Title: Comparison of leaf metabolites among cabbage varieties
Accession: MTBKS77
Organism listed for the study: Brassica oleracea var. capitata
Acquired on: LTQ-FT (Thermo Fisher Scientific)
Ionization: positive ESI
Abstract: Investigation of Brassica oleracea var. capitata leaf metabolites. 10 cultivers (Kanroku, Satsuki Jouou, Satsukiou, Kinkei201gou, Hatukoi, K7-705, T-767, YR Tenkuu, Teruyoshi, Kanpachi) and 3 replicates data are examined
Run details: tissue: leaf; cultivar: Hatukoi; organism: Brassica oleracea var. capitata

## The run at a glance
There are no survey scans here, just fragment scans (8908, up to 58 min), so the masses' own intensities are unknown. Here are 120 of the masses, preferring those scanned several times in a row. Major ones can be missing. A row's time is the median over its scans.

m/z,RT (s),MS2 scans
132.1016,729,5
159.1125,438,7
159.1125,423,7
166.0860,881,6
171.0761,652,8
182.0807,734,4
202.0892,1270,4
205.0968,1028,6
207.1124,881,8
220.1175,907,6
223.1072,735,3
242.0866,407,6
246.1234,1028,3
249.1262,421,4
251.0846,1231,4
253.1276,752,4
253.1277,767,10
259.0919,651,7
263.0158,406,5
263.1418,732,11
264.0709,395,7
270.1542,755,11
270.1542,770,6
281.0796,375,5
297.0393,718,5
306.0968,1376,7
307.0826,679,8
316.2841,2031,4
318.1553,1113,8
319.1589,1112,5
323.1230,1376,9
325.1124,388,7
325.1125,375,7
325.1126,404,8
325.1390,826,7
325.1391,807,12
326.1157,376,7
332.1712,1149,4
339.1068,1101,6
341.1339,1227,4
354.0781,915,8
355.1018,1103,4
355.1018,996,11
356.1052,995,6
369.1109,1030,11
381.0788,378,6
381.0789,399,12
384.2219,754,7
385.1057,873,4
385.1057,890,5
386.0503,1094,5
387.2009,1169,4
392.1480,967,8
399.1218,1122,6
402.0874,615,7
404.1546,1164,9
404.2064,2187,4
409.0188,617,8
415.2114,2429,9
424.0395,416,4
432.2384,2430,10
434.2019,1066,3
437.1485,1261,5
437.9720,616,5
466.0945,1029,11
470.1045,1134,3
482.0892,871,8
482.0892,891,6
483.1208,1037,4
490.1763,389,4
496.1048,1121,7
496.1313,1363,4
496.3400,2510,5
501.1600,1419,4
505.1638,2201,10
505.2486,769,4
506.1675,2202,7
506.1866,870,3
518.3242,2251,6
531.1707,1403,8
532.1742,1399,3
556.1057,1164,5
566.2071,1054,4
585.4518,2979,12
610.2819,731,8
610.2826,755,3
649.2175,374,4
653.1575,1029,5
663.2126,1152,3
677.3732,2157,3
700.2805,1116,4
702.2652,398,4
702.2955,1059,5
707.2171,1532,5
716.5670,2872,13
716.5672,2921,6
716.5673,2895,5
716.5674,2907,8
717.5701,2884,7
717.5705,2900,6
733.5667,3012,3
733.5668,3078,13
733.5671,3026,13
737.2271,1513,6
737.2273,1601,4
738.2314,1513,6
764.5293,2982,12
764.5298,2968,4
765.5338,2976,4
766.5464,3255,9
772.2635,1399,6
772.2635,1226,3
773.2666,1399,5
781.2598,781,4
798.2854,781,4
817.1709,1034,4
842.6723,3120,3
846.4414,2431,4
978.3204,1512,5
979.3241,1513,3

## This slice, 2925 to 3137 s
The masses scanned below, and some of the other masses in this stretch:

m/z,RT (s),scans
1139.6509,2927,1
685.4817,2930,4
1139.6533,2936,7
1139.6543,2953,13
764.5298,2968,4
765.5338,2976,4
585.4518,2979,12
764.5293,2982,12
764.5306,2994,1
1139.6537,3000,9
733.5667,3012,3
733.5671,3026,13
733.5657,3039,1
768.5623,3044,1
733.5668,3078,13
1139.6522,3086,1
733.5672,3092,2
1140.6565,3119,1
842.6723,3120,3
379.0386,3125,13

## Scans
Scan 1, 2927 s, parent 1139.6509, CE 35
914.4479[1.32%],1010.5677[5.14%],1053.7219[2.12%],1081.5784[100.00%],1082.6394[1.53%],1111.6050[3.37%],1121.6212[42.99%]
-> [M+K]+ of C60H92N8O11; probably Aureobasidin A, CCC(C)C1NC(=O)C2CCCN2C(=O)C(Cc2ccccc2)N(C)C(=O)C(Cc2ccccc2)NC(=O)C(C(C)C)N(C)C(=O)C(C(C)CC)OC(=O)C(C(C)(C)O)N(C)C(=O)C(CC(C)C)NC(=O)C(C(C)C)N(C)C1=O or a near isomer. This ion alone may not settle the call. Estimated probability 0.77.
Assigned peaks: 1081.5784 C56H82KN8O11+ (C4H10 lost)

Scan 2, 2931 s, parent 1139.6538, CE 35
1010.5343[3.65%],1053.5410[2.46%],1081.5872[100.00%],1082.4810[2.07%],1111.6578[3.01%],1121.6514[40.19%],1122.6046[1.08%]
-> Tentatively Aureobasidin A, CCC(C)C1NC(=O)C2CCCN2C(=O)C(Cc2ccccc2)N(C)C(=O)C(Cc2ccccc2)NC(=O)C(C(C)C)N(C)C(=O)C(C(C)CC)OC(=O)C(C(C)(C)O)N(C)C(=O)C(CC(C)C)NC(=O)C(C(C)C)N(C)C1=O or a related isomer (C60H92N8O11, [M+K]+). This ion alone may not settle the call. Estimated probability 0.58.
Assigned peaks: 1121.6514 C60H90KN8O10+ (H2O lost)

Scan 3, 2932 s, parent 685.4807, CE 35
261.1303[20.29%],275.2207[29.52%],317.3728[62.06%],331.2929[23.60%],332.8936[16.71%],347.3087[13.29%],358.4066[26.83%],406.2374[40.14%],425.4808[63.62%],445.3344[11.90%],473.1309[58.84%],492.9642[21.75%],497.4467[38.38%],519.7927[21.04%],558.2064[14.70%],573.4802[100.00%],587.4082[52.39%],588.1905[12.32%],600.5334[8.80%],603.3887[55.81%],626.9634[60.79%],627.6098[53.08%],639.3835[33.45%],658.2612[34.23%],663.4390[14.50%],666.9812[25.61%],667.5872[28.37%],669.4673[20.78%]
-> Tentative composition C38H70O8P+. Much of the strong signal is not assigned to this ion.

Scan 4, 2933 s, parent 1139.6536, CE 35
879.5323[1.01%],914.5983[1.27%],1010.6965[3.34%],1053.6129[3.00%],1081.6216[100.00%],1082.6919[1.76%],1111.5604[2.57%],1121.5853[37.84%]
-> Tentative composition C60H92KN8O11+. This ion alone may not settle the call.

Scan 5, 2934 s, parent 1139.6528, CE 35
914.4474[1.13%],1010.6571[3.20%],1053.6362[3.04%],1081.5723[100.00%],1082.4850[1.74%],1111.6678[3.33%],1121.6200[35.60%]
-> Tentatively Aureobasidin A, CCC(C)C1NC(=O)C2CCCN2C(=O)C(Cc2ccccc2)N(C)C(=O)C(Cc2ccccc2)NC(=O)C(C(C)C)N(C)C(=O)C(C(C)CC)OC(=O)C(C(C)(C)O)N(C)C(=O)C(CC(C)C)NC(=O)C(C(C)C)N(C)C1=O or a related isomer (C60H92N8O11, [M+K]+). This ion alone may not settle the call. Estimated probability 0.56.
Assigned peaks: 1081.5723 C56H82KN8O11+ (C4H10 lost)

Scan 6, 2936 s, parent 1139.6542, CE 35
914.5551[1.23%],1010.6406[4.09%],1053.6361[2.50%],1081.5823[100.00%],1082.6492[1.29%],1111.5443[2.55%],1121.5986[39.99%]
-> Tentatively Aureobasidin A, CCC(C)C1NC(=O)C2CCCN2C(=O)C(Cc2ccccc2)N(C)C(=O)C(Cc2ccccc2)NC(=O)C(C(C)C)N(C)C(=O)C(C(C)CC)OC(=O)C(C(C)(C)O)N(C)C(=O)C(CC(C)C)NC(=O)C(C(C)C)N(C)C1=O or a related isomer (C60H92N8O11, [M+K]+). This ion alone may not settle the call. Estimated probability 0.54.
Assigned peaks: 1081.5823 C56H82KN8O11+ (C4H10 lost)

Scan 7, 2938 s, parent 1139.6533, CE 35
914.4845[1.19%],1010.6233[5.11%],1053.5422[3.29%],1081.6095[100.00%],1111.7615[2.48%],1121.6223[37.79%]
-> Tentatively Aureobasidin A, CCC(C)C1NC(=O)C2CCCN2C(=O)C(Cc2ccccc2)N(C)C(=O)C(Cc2ccccc2)NC(=O)C(C(C)C)N(C)C(=O)C(C(C)CC)OC(=O)C(C(C)(C)O)N(C)C(=O)C(CC(C)C)NC(=O)C(C(C)C)N(C)C1=O or a related isomer (C60H92N8O11, [M+K]+). This ion alone may not settle the call. Estimated probability 0.55.
Assigned peaks: 1081.6095 C57H86KN8O10+ (C3H6O lost)

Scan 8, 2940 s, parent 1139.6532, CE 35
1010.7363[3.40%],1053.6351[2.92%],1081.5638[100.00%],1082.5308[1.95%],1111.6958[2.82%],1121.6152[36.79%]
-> Tentatively Aureobasidin A, CCC(C)C1NC(=O)C2CCCN2C(=O)C(Cc2ccccc2)N(C)C(=O)C(Cc2ccccc2)NC(=O)C(C(C)C)N(C)C(=O)C(C(C)CC)OC(=O)C(C(C)(C)O)N(C)C(=O)C(CC(C)C)NC(=O)C(C(C)C)N(C)C1=O or a related isomer (C60H92N8O11, [M+K]+). This ion alone may not settle the call. Estimated probability 0.52.
Assigned peaks: 1081.5638 C56H82KN8O11+ (C4H10 lost)

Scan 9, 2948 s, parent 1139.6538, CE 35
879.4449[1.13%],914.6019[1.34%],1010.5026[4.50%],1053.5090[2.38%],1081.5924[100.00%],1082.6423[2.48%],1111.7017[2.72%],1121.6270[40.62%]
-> Tentatively Aureobasidin A, CCC(C)C1NC(=O)C2CCCN2C(=O)C(Cc2ccccc2)N(C)C(=O)C(Cc2ccccc2)NC(=O)C(C(C)C)N(C)C(=O)C(C(C)CC)OC(=O)C(C(C)(C)O)N(C)C(=O)C(CC(C)C)NC(=O)C(C(C)C)N(C)C1=O or a related isomer (C60H92N8O11, [M+K]+). This ion alone may not settle the call. Estimated probability 0.57.
Assigned peaks: 1081.5924 C58H86KN6O11+ (C2H6N2 lost); 1010.5026 C52H73KN7O11+ (C8H19N lost)

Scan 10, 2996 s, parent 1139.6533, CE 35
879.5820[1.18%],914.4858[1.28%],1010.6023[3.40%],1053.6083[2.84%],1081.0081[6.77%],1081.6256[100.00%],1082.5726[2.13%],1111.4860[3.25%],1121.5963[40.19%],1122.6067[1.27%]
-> Tentative composition C60H92KN8O11+. This ion alone may not settle the call.

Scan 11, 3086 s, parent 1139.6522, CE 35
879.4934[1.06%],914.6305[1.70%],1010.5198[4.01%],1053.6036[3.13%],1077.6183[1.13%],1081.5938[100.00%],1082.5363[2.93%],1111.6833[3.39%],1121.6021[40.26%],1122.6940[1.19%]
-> [M+K]+ of C60H92N8O11; probably Aureobasidin A, CCC(C)C1NC(=O)C2CCCN2C(=O)C(Cc2ccccc2)N(C)C(=O)C(Cc2ccccc2)NC(=O)C(C(C)C)N(C)C(=O)C(C(C)CC)OC(=O)C(C(C)(C)O)N(C)C(=O)C(CC(C)C)NC(=O)C(C(C)C)N(C)C1=O or a near isomer. This ion alone may not settle the call. Estimated probability 0.76.
Assigned peaks: 1081.5938 C58H86KN6O11+ (C2H6N2 lost); 1010.5198 C54H77KN5O11+ (C6H15N3 lost)

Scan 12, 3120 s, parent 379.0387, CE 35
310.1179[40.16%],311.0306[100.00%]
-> Likely inorganic or metal-containing ion. This scan alone may not settle the call. Estimated probability 0.78.

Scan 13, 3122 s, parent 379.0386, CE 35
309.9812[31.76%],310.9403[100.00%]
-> Likely inorganic or metal-containing ion. This scan alone may not settle the call. Estimated probability 0.78.

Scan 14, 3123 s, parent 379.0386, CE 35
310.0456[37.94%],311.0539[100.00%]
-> Likely inorganic or metal-containing ion. This scan alone may not settle the call. Estimated probability 0.78.

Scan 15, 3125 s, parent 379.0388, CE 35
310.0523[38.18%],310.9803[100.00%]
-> Likely inorganic or metal-containing ion. This scan alone may not settle the call. Estimated probability 0.78.

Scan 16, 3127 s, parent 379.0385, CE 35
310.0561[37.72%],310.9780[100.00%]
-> Likely inorganic or metal-containing ion. This scan alone may not settle the call. Estimated probability 0.78.

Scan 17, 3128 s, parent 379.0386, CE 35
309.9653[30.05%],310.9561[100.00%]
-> Likely inorganic or metal-containing ion. This scan alone may not settle the call. Estimated probability 0.78.

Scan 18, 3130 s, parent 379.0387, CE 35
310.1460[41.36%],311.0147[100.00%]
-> Likely inorganic or metal-containing ion. This scan alone may not settle the call. Estimated probability 0.78.

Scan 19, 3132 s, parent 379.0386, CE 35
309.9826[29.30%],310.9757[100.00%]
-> Likely inorganic or metal-containing ion. This scan alone may not settle the call. Estimated probability 0.78.

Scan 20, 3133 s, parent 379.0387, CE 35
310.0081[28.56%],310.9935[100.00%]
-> Likely inorganic or metal-containing ion. This scan alone may not settle the call. Estimated probability 0.78.

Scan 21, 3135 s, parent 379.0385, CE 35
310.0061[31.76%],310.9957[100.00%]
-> Likely inorganic or metal-containing ion. This scan alone may not settle the call. Estimated probability 0.78.

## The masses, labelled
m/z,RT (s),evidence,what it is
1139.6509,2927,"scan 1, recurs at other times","likely Aureobasidin A or an isomer, C60H92N8O11 [M+K]+ (perhaps background, or a peak's tail)"
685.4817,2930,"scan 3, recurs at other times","tentatively C38H70O8P+ (the spectrum may be mixed) (perhaps background, or a peak's tail)"
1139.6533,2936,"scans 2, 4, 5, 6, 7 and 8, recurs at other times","tentatively Aureobasidin A or an isomer, C60H92N8O11 [M+K]+ (perhaps background, or a peak's tail)"
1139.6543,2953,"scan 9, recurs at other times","tentatively Aureobasidin A or an isomer, C60H92N8O11 [M+K]+ (perhaps background, or a peak's tail)"
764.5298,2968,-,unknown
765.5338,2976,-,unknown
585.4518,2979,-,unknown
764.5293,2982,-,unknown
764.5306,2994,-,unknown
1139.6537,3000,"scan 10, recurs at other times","tentatively C60H92KN8O11+ (perhaps background, or a peak's tail)"
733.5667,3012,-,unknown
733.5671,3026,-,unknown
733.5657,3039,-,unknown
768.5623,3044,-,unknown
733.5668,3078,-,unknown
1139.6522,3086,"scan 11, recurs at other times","likely Aureobasidin A or an isomer, C60H92N8O11 [M+K]+ (perhaps background, or a peak's tail)"
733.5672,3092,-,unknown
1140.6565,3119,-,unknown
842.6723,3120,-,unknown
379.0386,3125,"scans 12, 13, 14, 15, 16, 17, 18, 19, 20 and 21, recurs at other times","probably an inorganic or metal-containing ion (perhaps background, or a peak's tail)"